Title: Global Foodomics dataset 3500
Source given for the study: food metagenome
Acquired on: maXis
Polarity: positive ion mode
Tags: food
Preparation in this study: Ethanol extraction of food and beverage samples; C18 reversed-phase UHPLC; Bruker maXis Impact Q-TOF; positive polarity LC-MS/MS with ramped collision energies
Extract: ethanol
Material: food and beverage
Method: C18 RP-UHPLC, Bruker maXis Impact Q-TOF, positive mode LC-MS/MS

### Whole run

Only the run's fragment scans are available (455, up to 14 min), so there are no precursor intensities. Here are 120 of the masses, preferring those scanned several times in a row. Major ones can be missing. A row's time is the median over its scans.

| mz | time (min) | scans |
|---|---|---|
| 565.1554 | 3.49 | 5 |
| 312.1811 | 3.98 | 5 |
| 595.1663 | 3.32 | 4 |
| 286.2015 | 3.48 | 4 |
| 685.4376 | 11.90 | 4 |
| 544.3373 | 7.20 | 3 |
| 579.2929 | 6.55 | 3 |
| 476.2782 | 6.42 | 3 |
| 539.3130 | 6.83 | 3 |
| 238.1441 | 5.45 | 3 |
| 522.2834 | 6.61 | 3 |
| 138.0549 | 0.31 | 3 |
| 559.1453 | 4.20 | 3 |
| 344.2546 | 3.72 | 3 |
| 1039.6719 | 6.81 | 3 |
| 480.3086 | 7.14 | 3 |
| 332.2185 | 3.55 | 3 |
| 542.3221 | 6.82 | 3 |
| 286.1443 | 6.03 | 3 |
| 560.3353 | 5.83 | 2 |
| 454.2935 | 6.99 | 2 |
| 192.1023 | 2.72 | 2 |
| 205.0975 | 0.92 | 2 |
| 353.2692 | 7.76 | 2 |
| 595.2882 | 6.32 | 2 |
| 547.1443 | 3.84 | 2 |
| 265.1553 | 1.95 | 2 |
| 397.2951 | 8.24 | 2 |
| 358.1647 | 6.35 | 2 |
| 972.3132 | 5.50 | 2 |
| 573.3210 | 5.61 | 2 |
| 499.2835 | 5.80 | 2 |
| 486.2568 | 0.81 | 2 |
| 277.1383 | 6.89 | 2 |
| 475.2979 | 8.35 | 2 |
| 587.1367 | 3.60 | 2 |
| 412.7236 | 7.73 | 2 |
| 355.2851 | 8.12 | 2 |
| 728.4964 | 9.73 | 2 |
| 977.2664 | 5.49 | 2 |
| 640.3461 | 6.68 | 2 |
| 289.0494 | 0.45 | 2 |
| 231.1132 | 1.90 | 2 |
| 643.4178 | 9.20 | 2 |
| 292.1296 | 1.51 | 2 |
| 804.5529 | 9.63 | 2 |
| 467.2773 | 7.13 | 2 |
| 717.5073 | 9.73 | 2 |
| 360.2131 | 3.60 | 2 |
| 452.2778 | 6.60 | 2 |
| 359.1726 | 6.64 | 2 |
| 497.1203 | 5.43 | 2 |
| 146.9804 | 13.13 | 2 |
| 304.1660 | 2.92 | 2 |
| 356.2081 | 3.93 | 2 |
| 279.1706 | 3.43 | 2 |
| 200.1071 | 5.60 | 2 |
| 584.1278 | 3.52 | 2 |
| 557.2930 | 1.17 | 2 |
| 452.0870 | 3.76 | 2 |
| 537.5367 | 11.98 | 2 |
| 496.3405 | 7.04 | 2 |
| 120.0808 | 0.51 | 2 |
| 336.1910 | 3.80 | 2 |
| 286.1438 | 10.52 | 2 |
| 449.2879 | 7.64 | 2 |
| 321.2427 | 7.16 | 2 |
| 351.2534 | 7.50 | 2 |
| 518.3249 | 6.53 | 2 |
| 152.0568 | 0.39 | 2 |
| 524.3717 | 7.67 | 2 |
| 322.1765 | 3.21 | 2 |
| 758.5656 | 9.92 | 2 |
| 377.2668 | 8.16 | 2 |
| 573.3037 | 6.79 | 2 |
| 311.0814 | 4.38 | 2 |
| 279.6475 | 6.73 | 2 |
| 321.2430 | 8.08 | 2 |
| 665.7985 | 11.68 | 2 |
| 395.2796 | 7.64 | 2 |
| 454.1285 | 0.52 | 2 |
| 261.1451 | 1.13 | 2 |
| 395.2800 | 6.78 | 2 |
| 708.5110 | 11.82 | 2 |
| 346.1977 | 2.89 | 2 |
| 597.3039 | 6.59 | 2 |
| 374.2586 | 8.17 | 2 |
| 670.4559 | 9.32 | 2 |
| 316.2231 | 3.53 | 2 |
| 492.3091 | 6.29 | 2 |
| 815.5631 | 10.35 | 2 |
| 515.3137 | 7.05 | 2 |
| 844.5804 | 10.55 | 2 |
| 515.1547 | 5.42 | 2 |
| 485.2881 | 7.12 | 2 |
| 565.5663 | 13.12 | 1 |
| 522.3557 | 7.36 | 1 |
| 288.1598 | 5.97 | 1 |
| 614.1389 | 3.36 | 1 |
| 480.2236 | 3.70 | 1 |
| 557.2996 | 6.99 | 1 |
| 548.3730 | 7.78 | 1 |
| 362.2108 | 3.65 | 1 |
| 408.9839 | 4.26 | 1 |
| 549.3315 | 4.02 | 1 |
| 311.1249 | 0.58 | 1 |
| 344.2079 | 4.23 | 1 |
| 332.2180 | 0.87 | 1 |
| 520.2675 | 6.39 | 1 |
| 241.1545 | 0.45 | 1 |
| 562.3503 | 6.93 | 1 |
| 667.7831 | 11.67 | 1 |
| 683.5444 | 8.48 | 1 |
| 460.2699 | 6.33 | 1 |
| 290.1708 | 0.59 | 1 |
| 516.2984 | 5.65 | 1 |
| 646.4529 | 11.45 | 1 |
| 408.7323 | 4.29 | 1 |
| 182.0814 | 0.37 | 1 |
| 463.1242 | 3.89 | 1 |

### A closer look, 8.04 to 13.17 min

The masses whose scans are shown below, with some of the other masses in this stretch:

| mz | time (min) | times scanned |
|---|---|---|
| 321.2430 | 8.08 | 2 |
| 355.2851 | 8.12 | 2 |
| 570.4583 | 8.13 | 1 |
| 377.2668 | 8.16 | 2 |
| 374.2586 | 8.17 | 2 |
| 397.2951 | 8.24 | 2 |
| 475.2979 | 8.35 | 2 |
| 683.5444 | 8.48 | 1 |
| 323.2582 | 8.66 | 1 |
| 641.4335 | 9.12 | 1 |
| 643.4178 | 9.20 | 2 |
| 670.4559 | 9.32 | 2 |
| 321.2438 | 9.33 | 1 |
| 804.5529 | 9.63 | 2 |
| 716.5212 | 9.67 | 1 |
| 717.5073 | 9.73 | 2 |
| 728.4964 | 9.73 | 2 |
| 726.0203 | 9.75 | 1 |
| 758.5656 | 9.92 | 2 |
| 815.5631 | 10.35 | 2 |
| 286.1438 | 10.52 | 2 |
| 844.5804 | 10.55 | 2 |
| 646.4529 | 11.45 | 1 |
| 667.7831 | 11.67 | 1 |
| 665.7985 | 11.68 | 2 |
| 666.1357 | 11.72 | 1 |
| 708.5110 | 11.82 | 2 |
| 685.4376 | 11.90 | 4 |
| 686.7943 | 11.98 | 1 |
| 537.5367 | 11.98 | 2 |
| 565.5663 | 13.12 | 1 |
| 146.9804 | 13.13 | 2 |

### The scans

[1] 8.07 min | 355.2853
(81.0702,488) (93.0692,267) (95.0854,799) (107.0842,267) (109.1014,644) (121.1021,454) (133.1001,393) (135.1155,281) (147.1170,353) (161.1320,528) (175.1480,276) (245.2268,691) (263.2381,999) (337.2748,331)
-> Ion C21H39O4+, likely [M+H]+ of C21H38O4; structure open.
Assigned peaks: 337.2748 = C21H37O3+ loss of H2O; 263.2381 = C18H31O+ loss of C3H8O3; 245.2268 = C18H29+; 175.1480 = C13H19+; 161.1320 = C12H17+; 147.1170 = C11H15+; 121.1021 = C9H13+; 109.1014 = C8H13+; 95.0854 = C7H11+; 93.0692 = C7H9+; 81.0702 = C6H9+

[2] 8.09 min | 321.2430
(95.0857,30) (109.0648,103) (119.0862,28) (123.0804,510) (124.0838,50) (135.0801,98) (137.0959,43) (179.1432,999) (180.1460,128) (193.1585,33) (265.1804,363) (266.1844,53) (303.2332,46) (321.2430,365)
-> The ion is C20H33O3+.
Assigned peaks: 321.2430 = precursor; 303.2332 = C20H31O2+ loss of H2O; 265.1804 = C16H25O3+ loss of C4H8; 179.1432 = C12H19O+ loss of C8H14O2; 137.0959 = C9H13O+ loss of C11H20O2; 135.0801 = C9H11O+ loss of C11H22O2; 123.0804 = C8H11O+ loss of C12H22O2; 109.0648 = C7H9O+

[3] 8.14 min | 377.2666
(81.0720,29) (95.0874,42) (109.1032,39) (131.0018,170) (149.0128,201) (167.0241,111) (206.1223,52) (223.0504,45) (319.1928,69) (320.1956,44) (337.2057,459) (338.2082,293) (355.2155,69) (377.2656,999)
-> Appears at about the same time as scan 1, and the two masses fit one molecule, C21H38O4, as [M+H]+ there and [M+Na]+ here. The ion is then C21H38NaO4+.

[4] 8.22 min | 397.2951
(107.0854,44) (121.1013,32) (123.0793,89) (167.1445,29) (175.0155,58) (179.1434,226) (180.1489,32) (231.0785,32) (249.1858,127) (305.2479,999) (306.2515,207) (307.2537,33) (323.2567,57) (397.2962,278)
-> Ion C23H41O5+, likely [M+H]+ of C23H40O5; structure open. Class: Fatty Acyls.
Assigned peaks: 397.2962 = precursor; 305.2479 = C20H33O2+ loss of C3H8O3; 249.1858 = C16H25O2+ loss of C7H16O3; 179.1434 = C12H19O+; 107.0854 = C8H11+
Ranked candidates for C23H40O5 [M+H]+: CCCCCc1oc(CCCCCCCCC(=O)OCC(O)CO)c(C)c1C (in silico) (0.14); CCCCCc1oc(CCCCCCCCC(=O)OC(CO)CO)c(C)c1C (in silico) (0.07); not listed (0.79)

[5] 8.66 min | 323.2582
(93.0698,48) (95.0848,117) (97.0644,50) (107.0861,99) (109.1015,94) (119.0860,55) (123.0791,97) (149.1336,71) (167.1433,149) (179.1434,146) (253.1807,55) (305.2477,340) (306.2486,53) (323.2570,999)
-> Ion C20H35O3+, likely [M+H]+ of C20H34O3; structure open.
Assigned peaks: 323.2570 = precursor; 305.2477 = C20H33O2+ loss of H2O; 253.1807 = C15H25O3+ loss of C5H10; 179.1434 = C12H19O+ loss of C8H16O2; 167.1433 = C11H19O+ loss of C9H16O2; 149.1336 = C11H17+ loss of C9H18O3; 119.0860 = C9H11+; 109.1015 = C8H13+; 107.0861 = C8H11+; 97.0644 = C6H9O+; 95.0848 = C7H11+; 93.0698 = C7H9+
Ranked candidates for C20H34O3 [M+H]+: CCCCCc1oc(CCCCCCCCC(=O)O)c(C)c1C (0.45); 9-(5-hexyl-3-methylfuran-2-yl)nonanoic acid, CCCCCCc1cc(C)c(CCCCCCCCC(=O)O)o1 (0.07); CCCc1oc(CCCCCCCCCCC(=O)O)c(C)c1C (0.03); not listed (0.45)

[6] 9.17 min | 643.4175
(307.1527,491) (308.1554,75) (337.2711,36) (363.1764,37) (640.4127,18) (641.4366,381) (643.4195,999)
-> Ion formula probably C36H60NaO8+. A better scan would help confirm this.
Assigned peaks: 643.4195 = precursor; 337.2711 = C19H38NaO3+; 307.1527 = C15H24NaO5+

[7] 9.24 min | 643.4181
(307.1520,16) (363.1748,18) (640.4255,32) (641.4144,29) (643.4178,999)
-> Ion formula probably C36H60NaO8+.

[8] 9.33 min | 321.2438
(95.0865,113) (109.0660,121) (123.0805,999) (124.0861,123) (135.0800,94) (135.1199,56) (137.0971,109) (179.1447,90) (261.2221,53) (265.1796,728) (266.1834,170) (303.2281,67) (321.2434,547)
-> Formula candidates: C20H33O3+, score 0.53. If C20H33O3+: assigned ions: 265.1796 C16H25O3+, 261.2221 C18H29O+, 137.0971 C9H13O+, 135.0800 C9H11O+, 123.0805 C8H11O+, 95.0865 C7H11+. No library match.

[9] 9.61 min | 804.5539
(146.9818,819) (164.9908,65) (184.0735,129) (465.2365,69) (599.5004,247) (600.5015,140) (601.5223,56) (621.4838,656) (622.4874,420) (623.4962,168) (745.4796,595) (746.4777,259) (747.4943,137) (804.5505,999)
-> A weak lead: PC 36:4, C44H80NO8P, [M+Na]+.
Assigned peaks: 804.5505 = precursor; 747.4943 = C41H73NaO8P+ loss of C3H7N; 745.4796 = C41H71NaO8P+ loss of C3H9N; 599.5004 = C37H68NaO4+; 146.9818 = C2H5NaO4P+

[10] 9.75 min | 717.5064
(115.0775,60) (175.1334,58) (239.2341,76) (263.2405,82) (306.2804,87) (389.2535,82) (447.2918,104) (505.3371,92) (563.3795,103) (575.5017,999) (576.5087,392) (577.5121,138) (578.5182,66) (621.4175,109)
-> Ion formula probably C39H74O9P+. A better scan would help confirm this.
Assigned peaks: 575.5017 = C37H67O4+ loss of C2H7O5P; 175.1334 = C9H19O3+
Ranked candidates for C39H73O9P [M+H]+: Phosphatidyl ethanol, CCCCCCC=CCCCCCCCC(=O)OC(COC(=O)CCCCCCCC=CCCCCCCCC)COP(=O)(O)OCCO (0.13); CCCCCC=CCC=CCCCCCCCC(=O)OC(COC(=O)CCCCCCCCCCCCCCC)COP(=O)(O)OCCO (in silico) (0.05); not listed (0.82)

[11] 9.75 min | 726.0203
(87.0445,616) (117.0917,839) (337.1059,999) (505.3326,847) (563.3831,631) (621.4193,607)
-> Ion formula probably C28H17NNaO21+.

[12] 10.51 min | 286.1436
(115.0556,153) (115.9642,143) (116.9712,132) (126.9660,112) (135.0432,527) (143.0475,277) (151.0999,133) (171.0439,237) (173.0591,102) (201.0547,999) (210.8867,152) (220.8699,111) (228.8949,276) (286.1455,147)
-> Likely Piperine, O=C(C=CC=Cc1ccc2c(c1)OCO2)N1CCCCC1 (C17H19NO3, [M+H]+).

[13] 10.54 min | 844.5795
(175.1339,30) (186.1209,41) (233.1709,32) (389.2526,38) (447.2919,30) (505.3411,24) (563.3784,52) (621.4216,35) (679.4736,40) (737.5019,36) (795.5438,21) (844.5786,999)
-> Ion formula probably C47H84NNaO8P+. Another ion of the same compound would help confirm this.

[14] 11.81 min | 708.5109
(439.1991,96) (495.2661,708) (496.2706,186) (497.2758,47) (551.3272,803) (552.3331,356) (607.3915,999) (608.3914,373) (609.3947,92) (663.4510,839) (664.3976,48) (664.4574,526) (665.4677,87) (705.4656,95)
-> Precursor loses C2H7N to 663.4510. Formula candidates: C46H66N3O3+, score 0.12. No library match.

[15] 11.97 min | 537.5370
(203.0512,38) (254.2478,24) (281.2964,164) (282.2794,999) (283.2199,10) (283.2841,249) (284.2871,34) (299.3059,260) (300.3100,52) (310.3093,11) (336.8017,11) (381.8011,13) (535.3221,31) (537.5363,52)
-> [M+H]+ of C34H68N2O2; a weak lead is N-[2-(hexadecanoylamino)ethyl]hexadecanamide, CCCCCCCCCCCCCCCC(=O)NCCNC(=O)CCCCCCCCCCCCCCC or something close to it. Class: Fatty Acyls.
Assigned peaks: 537.5363 = precursor; 299.3059 = C18H39N2O+; 282.2794 = C18H36NO+; 281.2964 = C18H37N2+

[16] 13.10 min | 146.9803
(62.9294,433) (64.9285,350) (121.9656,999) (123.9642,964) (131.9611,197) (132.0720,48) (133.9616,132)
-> Reads as inorganic or metal-containing ion.

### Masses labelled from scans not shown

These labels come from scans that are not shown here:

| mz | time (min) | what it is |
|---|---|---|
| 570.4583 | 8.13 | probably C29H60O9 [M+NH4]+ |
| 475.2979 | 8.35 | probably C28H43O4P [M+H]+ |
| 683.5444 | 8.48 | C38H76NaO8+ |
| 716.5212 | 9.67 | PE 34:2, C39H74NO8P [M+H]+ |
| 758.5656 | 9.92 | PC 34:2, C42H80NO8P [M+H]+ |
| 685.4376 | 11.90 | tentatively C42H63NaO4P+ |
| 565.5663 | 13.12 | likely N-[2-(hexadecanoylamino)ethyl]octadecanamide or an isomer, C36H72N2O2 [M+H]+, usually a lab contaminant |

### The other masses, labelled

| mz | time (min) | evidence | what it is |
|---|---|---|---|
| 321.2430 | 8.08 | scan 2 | C20H33O3+ |
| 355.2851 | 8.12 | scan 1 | probably C21H38O4 [M+H]+ |
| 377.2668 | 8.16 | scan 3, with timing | probably [M+Na]+ of the molecule that gives 355.2851 (C21H38O4) |
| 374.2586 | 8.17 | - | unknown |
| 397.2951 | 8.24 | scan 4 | probably C23H40O5 [M+H]+ |
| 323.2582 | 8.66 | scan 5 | probably C20H34O3 [M+H]+ |
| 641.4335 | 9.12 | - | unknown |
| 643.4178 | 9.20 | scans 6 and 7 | tentatively C36H60NaO8+ |
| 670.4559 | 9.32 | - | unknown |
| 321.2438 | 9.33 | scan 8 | unknown |
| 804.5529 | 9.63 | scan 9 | tentatively PC 36:4, C44H80NO8P [M+Na]+ |
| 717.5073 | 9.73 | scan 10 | tentatively C39H74O9P+ |
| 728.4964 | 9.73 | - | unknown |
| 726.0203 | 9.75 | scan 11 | tentatively C28H17NNaO21+ |
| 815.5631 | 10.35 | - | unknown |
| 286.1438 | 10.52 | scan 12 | likely Piperine, C17H19NO3 [M+H]+ |
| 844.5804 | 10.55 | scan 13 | tentatively C47H84NNaO8P+ |
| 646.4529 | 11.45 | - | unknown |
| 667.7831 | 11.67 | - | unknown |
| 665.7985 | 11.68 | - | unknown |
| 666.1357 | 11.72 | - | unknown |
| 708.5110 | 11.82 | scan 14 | unknown |
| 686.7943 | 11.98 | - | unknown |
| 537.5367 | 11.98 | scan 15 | tentatively N-[2-(hexadecanoylamino)ethyl]hexadecanamide or an isomer, C34H68N2O2 [M+H]+, usually a lab contaminant |
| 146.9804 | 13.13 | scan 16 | probably an inorganic or metal-containing ion |

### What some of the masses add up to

- At 8.12 min, 2 masses probably come from one molecule, C21H38O4: 355.2851 [M+H]+ and 377.2668 [M+Na]+.